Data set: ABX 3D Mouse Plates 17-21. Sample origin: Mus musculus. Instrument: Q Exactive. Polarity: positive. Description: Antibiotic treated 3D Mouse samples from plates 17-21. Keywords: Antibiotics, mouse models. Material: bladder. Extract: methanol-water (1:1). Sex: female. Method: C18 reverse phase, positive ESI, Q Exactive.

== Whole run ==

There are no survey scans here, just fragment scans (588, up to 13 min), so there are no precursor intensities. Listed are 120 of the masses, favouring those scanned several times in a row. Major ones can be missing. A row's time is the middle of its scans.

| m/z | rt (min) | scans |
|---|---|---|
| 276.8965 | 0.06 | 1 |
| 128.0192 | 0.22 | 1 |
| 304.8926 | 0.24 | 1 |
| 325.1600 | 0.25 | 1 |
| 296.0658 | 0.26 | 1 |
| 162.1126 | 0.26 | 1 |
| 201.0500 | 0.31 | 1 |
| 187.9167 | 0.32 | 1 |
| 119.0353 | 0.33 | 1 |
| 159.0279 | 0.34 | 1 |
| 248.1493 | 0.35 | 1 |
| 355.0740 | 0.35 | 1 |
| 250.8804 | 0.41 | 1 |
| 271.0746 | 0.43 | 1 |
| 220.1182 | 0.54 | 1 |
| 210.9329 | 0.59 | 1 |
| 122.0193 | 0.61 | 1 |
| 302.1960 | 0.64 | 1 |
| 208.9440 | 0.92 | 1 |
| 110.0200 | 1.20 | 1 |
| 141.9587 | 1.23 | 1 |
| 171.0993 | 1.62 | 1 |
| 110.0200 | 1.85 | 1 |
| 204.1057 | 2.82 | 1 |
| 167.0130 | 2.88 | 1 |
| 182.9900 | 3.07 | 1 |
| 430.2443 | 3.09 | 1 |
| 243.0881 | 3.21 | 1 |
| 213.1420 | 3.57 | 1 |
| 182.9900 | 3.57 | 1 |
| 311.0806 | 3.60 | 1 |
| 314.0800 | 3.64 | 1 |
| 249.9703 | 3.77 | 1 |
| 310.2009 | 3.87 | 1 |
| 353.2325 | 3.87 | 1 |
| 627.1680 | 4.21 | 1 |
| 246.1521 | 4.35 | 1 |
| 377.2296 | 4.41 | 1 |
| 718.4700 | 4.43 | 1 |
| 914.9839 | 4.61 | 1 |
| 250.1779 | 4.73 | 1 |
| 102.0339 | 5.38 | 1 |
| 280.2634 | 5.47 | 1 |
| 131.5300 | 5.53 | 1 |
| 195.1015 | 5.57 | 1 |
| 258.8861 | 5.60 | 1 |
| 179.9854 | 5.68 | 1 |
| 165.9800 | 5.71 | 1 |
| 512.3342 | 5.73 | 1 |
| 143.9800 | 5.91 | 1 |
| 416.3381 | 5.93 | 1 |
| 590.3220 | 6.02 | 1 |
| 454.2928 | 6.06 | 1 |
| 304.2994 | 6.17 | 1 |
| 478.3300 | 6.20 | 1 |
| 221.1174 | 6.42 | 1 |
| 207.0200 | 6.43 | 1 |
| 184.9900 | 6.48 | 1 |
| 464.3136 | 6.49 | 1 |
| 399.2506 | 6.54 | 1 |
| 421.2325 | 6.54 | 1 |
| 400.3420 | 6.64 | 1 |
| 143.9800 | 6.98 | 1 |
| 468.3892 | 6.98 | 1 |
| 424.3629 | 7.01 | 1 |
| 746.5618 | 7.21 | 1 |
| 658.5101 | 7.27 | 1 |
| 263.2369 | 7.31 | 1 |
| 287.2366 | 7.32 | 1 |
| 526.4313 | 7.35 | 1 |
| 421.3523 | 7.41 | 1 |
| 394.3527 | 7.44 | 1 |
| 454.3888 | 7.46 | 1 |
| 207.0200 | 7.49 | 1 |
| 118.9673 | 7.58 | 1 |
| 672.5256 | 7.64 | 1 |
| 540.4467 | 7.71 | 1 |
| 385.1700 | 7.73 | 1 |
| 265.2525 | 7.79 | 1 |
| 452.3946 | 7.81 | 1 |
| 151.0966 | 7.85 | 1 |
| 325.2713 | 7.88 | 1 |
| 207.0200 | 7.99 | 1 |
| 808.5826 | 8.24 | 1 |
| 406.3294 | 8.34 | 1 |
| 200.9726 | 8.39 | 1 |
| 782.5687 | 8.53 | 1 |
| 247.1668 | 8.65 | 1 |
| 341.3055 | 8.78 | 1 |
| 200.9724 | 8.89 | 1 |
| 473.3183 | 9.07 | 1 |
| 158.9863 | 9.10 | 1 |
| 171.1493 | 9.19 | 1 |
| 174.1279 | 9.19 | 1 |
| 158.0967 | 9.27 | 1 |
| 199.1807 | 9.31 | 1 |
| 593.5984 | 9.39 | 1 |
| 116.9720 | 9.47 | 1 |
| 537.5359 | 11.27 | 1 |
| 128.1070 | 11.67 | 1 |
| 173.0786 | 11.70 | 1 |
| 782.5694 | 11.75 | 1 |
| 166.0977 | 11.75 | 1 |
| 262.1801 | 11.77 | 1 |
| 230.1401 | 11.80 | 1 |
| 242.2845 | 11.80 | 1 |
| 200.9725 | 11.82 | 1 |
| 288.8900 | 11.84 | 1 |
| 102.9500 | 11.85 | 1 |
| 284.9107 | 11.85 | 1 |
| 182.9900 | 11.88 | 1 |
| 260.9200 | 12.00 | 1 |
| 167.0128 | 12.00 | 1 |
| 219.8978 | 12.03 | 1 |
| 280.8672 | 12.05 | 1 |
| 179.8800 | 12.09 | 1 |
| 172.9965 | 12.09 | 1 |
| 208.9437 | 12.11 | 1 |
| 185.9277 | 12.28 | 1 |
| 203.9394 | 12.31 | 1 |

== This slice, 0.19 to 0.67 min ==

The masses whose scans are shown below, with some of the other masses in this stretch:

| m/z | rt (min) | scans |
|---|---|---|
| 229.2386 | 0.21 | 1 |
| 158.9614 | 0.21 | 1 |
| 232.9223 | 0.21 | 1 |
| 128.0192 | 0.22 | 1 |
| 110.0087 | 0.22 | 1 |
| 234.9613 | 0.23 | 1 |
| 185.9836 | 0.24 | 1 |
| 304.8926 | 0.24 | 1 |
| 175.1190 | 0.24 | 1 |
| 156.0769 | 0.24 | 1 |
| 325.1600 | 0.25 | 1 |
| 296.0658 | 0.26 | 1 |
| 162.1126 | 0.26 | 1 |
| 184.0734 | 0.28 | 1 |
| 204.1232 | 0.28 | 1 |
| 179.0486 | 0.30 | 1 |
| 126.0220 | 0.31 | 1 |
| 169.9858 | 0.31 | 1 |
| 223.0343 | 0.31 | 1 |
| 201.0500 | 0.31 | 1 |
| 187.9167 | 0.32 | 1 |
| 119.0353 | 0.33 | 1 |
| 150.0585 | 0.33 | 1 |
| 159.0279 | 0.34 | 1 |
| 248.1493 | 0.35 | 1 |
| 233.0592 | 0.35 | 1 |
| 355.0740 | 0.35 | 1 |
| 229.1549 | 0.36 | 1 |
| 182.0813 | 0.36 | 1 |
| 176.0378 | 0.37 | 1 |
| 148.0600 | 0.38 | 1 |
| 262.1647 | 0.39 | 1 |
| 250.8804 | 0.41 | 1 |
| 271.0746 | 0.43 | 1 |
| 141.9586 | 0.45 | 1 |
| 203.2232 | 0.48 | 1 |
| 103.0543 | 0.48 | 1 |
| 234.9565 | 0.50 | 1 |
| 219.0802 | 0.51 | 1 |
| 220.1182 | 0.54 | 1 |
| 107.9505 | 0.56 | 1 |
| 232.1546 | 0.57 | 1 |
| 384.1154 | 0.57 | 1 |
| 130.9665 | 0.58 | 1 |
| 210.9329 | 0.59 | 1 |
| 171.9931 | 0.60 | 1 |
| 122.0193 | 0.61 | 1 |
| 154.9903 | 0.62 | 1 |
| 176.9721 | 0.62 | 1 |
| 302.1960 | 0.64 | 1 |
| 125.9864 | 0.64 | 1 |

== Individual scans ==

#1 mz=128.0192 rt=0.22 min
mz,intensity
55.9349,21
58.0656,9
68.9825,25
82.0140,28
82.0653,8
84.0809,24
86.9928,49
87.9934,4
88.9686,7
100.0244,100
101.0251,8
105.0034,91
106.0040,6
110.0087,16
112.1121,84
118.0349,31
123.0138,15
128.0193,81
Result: Probably not a sample metabolite as such: magnesium adduct ion, MgC3H6NO3+. Estimated probability 0.86.

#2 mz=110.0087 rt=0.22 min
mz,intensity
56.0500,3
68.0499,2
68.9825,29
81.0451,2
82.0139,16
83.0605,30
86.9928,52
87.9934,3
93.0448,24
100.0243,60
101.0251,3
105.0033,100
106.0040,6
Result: Probably not a sample metabolite as such: magnesium adduct ion, MgC3H4NO2+. Estimated probability 0.79.

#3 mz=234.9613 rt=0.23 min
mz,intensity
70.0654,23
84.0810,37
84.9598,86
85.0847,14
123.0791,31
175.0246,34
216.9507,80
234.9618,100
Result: Likely inorganic or metal-containing ion. This scan alone may not settle the call. Estimated probability 0.78.

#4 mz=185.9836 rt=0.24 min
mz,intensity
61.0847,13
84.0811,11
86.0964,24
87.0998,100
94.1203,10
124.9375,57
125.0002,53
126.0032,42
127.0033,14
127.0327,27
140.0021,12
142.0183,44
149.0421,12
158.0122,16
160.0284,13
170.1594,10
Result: Unknown.

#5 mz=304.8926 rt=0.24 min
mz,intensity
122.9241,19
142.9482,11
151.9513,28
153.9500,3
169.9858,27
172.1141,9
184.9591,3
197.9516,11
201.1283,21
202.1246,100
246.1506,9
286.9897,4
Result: Likely inorganic or metal-containing ion. Estimated probability 0.80.

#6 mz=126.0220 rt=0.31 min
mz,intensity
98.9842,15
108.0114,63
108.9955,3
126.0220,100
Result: C2H7NO3S, seen as [M+H]+; assigned to Taurine, NCCS(=O)(=O)O. Estimated probability 0.97. Class: Organic sulfonic acids and derivatives.
Possible structures for C2H7NO3S [M+H]+ (probability): Taurine, NCCS(=O)(=O)O: 0.97; not listed: 0.03
Annotated peaks: m/z 126.0220 C2H8NO3S+ (precursor); m/z 108.9955 C2H5O3S+; m/z 108.0114 C2H6NO2S+

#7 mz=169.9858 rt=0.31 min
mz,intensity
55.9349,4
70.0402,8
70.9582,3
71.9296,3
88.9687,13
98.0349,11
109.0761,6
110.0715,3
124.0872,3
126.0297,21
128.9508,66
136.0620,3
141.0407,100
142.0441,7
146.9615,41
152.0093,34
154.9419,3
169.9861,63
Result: Appears at about the same time as scan 6, and together they fit one molecule, C2H7NO3S, as [M+H]+ there and [M+2Na-H]+ here. From this scan alone: Likely inorganic or metal-containing ion. This scan alone may not settle the call. Estimated probability 0.78.

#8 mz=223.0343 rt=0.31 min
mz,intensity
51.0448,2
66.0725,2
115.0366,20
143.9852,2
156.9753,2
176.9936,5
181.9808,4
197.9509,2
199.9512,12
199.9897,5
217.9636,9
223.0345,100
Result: Composition C5H13NaO6P+; not identified further. This scan alone may not settle the call.

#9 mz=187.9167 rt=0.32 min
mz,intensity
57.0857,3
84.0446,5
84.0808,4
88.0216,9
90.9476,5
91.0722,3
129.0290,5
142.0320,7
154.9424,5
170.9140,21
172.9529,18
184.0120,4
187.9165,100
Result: Unassigned.

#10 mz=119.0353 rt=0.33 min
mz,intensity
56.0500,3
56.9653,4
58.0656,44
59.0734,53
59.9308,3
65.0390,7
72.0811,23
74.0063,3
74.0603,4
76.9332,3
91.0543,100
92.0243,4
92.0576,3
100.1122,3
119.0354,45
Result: Composition C5H3N4+; not identified further. This ion alone may not settle the call.

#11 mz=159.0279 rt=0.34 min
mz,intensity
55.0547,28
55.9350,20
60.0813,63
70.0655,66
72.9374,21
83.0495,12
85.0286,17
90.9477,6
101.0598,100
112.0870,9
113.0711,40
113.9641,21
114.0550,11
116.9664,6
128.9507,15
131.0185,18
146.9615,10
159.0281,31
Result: Likely inorganic or metal-containing ion. This scan alone may not settle the call. Estimated probability 0.78.

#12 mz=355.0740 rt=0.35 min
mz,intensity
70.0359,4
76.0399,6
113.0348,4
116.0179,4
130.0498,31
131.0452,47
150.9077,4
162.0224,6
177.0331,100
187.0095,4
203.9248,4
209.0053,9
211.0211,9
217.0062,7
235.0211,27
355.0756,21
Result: Likely Cys-Gly disulfide, NC(CSSCC(N)C(=O)NCC(=O)O)C(=O)NCC(=O)O or a close isomer (C10H18N4O6S2, [M+H]+). Estimated probability 0.72. Class: Carboxylic acids and derivatives.
Annotated peaks: m/z 355.0756 C10H19N4O6S2+ (precursor); m/z 235.0211 C7H11N2O3S2+; m/z 211.0211 C5H11N2O3S2+; m/z 209.0053 C5H9N2O3S2+; m/z 177.0331 C5H9N2O3S+; m/z 162.0224 C5H8NO3S+; m/z 131.0452 C4H7N2O3+; m/z 130.0498 C5H8NO3+; m/z 113.0348 C4H5N2O2+; m/z 76.0399 C2H6NO2+

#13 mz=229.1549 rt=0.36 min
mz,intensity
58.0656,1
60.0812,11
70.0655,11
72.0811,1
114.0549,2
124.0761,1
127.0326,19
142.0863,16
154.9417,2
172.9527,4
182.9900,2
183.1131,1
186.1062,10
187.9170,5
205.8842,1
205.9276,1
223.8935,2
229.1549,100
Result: Composition C11H21N2O3+; not identified further. This scan alone may not settle the call.

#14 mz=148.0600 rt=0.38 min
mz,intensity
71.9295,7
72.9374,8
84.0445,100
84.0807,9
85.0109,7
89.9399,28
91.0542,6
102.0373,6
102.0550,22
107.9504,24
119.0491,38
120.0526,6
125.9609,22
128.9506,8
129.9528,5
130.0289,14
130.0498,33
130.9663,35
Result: Likely glutamic acid, NC(CCC(=O)O)C(=O)O (C5H9NO4, [M+H]+). Some main peaks are unassigned, so the spectrum may be mixed.

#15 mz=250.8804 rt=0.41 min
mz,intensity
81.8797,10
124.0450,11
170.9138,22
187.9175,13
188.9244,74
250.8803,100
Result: Ion formula probably C2H4Cl3NaO4P+.

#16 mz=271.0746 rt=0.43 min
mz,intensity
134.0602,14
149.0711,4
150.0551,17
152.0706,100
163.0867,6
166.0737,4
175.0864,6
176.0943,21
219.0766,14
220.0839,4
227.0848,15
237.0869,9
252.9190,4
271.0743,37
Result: Tentatively Cc1ncc(CO)c(C2NC(C(=O)O)CS2)c1O (C11H14N2O4S, [M+H]+). Estimated probability 0.55. Class: Carboxylic acids and derivatives.
Possible structures for C11H14N2O4S [M+H]+ (probability): Cc1ncc(CO)c(C2NC(C(=O)O)CS2)c1O: 0.55; Cc1ncc(CO)c(C=NC(CS)C(=O)O)c1O (in silico): 0.07; not listed: 0.38
Annotated peaks: m/z 271.0743 C11H15N2O4S+ (precursor); m/z 237.0869 C11H13N2O4+; m/z 227.0848 C10H15N2O2S+; m/z 219.0766 C11H11N2O3+; m/z 176.0943 C10H12N2O+•; m/z 175.0864 C10H11N2O+; m/z 163.0867 C9H11N2O+; m/z 152.0706 C8H10NO2+; m/z 150.0551 C8H8NO2+; m/z 149.0711 C8H9N2O+; m/z 134.0602 C8H8NO+

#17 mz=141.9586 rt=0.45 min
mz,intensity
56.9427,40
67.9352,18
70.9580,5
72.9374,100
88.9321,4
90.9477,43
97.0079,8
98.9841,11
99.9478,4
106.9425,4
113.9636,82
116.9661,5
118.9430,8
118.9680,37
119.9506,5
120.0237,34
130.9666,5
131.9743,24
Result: Likely inorganic or metal-containing ion. Estimated probability 0.80.

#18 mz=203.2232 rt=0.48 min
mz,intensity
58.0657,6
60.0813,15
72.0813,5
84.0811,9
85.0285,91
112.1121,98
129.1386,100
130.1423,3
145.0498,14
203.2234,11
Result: C10H26N4, seen as [M+H]+; assigned to Spermine, NCCCNCCCCNCCCN. Some main peaks are unassigned, so the spectrum may be mixed.

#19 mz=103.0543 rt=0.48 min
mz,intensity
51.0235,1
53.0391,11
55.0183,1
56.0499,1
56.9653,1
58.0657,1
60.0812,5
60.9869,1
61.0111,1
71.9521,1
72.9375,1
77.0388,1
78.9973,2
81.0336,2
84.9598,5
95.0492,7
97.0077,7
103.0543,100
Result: Composition C8H7+; not identified further. This ion alone may not settle the call.

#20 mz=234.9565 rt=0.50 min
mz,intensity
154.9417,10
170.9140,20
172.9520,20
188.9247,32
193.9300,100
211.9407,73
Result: Likely inorganic or metal-containing ion. Estimated probability 0.80.

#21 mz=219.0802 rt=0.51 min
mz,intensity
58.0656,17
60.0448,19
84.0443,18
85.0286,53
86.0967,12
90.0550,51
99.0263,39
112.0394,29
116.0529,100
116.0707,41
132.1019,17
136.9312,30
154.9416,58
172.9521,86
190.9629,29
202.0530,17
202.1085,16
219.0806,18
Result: C8H15N2O3S+; most likely C8H14N2O3S as [M+H]+. No structure assigned. Estimated probability 0.89. Class: Carboxylic acids and derivatives.
Possible structures for C8H14N2O3S [M+H]+ (probability): C=CCSCC(N)C(=O)NCC(=O)O (in silico): 0.08; CC1(C)NC(C(=O)NCC(=O)O)CS1 (in silico): 0.04; not listed: 0.88
Annotated peaks: m/z 219.0806 C8H15N2O3S+ (precursor); m/z 202.0530 C8H12NO3S+; m/z 132.1019 C6H14NO2+; m/z 116.0707 C5H10NO2+; m/z 116.0529 C5H10NS+; m/z 112.0394 C5H6NO2+; m/z 99.0263 C5H7S+; m/z 90.0550 C3H8NO2+; m/z 86.0967 C5H12N+; m/z 85.0286 C4H5O2+; m/z 84.0443 C4H6NO+; m/z 60.0448 C2H6NO+; m/z 58.0656 C3H8N+

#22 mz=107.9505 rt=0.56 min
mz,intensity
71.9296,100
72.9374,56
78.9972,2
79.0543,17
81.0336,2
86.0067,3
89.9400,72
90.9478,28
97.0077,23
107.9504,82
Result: Likely inorganic or metal-containing ion. Estimated probability 0.80.

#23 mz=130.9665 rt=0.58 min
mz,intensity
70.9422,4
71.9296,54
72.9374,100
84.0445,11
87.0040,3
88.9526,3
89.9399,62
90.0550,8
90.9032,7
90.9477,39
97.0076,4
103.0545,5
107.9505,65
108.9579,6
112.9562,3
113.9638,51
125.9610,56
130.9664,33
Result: Likely inorganic or metal-containing ion. Estimated probability 0.80.

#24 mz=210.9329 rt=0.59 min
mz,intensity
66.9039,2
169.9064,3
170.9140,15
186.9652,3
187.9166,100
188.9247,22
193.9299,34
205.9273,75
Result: Likely inorganic or metal-containing ion. Estimated probability 0.80.

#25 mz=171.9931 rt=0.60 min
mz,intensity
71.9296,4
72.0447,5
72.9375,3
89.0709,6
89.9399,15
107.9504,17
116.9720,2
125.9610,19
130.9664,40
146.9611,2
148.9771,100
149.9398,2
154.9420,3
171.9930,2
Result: Likely inorganic or metal-containing ion. Estimated probability 0.80.

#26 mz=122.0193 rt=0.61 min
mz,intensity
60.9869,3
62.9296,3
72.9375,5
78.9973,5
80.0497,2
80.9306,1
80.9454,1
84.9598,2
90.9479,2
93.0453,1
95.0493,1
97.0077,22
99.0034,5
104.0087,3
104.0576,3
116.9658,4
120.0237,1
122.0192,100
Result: Neutral losses: H2O to 104.0087.

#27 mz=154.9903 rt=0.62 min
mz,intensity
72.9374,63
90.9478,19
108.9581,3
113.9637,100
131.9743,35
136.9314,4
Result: Likely inorganic or metal-containing ion. Estimated probability 0.80.

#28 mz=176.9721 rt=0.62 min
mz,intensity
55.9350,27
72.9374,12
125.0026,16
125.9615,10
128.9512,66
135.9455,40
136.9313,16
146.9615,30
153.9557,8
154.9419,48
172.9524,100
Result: Likely inorganic or metal-containing ion. Estimated probability 0.80.

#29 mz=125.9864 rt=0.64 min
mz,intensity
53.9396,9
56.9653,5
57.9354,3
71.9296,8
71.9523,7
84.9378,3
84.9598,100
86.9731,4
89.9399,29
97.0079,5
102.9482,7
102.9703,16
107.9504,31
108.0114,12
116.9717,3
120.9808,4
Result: Likely inorganic or metal-containing ion. Estimated probability 0.80.

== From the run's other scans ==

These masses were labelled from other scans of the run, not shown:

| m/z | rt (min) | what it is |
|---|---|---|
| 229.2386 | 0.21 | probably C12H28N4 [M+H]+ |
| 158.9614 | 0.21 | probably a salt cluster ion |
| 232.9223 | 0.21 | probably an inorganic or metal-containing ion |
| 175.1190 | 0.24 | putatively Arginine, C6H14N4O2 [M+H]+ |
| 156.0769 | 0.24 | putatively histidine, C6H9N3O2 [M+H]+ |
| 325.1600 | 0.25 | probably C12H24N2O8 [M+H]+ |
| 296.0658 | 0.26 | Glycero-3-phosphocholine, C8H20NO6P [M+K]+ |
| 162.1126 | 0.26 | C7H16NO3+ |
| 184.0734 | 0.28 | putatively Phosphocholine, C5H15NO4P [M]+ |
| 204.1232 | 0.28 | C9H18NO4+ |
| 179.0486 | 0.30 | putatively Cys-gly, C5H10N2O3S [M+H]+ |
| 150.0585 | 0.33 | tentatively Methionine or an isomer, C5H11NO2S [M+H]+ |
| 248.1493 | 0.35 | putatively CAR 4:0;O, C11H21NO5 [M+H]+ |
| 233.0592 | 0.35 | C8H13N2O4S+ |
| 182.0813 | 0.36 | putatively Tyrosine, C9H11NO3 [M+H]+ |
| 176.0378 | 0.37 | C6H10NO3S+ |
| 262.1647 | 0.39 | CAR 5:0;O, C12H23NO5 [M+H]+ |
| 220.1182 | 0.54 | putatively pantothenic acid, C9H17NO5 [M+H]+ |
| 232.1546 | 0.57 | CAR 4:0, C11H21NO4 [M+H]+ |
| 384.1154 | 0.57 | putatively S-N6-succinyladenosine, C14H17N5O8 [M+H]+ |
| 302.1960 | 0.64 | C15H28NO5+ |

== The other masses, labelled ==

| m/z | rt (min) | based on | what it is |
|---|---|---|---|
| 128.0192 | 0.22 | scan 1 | probably a magnesium adduct ion |
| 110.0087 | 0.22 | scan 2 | probably a magnesium adduct ion |
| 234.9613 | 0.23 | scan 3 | probably an inorganic or metal-containing ion |
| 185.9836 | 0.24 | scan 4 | unlabelled |
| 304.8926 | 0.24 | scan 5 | probably an inorganic or metal-containing ion |
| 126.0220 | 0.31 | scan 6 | Taurine, C2H7NO3S [M+H]+ |
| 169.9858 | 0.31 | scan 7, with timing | probably [M+2Na-H]+ of the molecule that gives 126.0220 (Taurine) |
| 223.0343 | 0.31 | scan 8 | probably C5H13NaO6P+ |
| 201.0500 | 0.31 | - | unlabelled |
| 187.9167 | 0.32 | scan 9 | unlabelled |
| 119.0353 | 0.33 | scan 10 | probably C5H3N4+ |
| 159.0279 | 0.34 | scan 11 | probably an inorganic or metal-containing ion |
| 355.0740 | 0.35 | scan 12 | likely Cys-Gly disulfide or an isomer, C10H18N4O6S2 [M+H]+ |
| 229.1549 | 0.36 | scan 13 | probably C11H21N2O3+ |
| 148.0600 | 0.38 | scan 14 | likely glutamic acid, C5H9NO4 [M+H]+ (the spectrum may be mixed) |
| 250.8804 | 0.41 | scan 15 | tentatively C2H4Cl3NaO4P+ |
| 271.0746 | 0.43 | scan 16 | tentatively Cc1ncc(CO)c(C2NC(C(=O)O)CS2)c1O, C11H14N2O4S [M+H]+ |
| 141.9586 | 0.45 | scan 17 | probably an inorganic or metal-containing ion |
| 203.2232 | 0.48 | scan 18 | likely Spermine, C10H26N4 [M+H]+ (the spectrum may be mixed) |
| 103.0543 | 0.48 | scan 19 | probably C8H7+ |
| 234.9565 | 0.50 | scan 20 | probably an inorganic or metal-containing ion |
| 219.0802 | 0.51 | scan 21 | probably C8H14N2O3S [M+H]+ |
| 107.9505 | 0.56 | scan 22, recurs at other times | probably an inorganic or metal-containing ion (perhaps background, or a peak's tail) |
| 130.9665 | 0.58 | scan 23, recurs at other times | probably an inorganic or metal-containing ion (perhaps background, or a peak's tail) |
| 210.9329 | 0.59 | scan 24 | probably an inorganic or metal-containing ion |
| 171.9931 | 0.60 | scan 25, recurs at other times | probably an inorganic or metal-containing ion (perhaps background, or a peak's tail) |
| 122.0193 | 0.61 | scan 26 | unlabelled |
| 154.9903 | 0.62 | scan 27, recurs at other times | probably an inorganic or metal-containing ion (perhaps background, or a peak's tail) |
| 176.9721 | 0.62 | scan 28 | probably an inorganic or metal-containing ion |
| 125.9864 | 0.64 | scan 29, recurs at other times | probably an inorganic or metal-containing ion (perhaps background, or a peak's tail) |

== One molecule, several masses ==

- At 0.31 min, 2 masses probably come from one molecule, Taurine (C2H7NO3S): 126.0220 [M+H]+ and 169.9858 [M+2Na-H]+.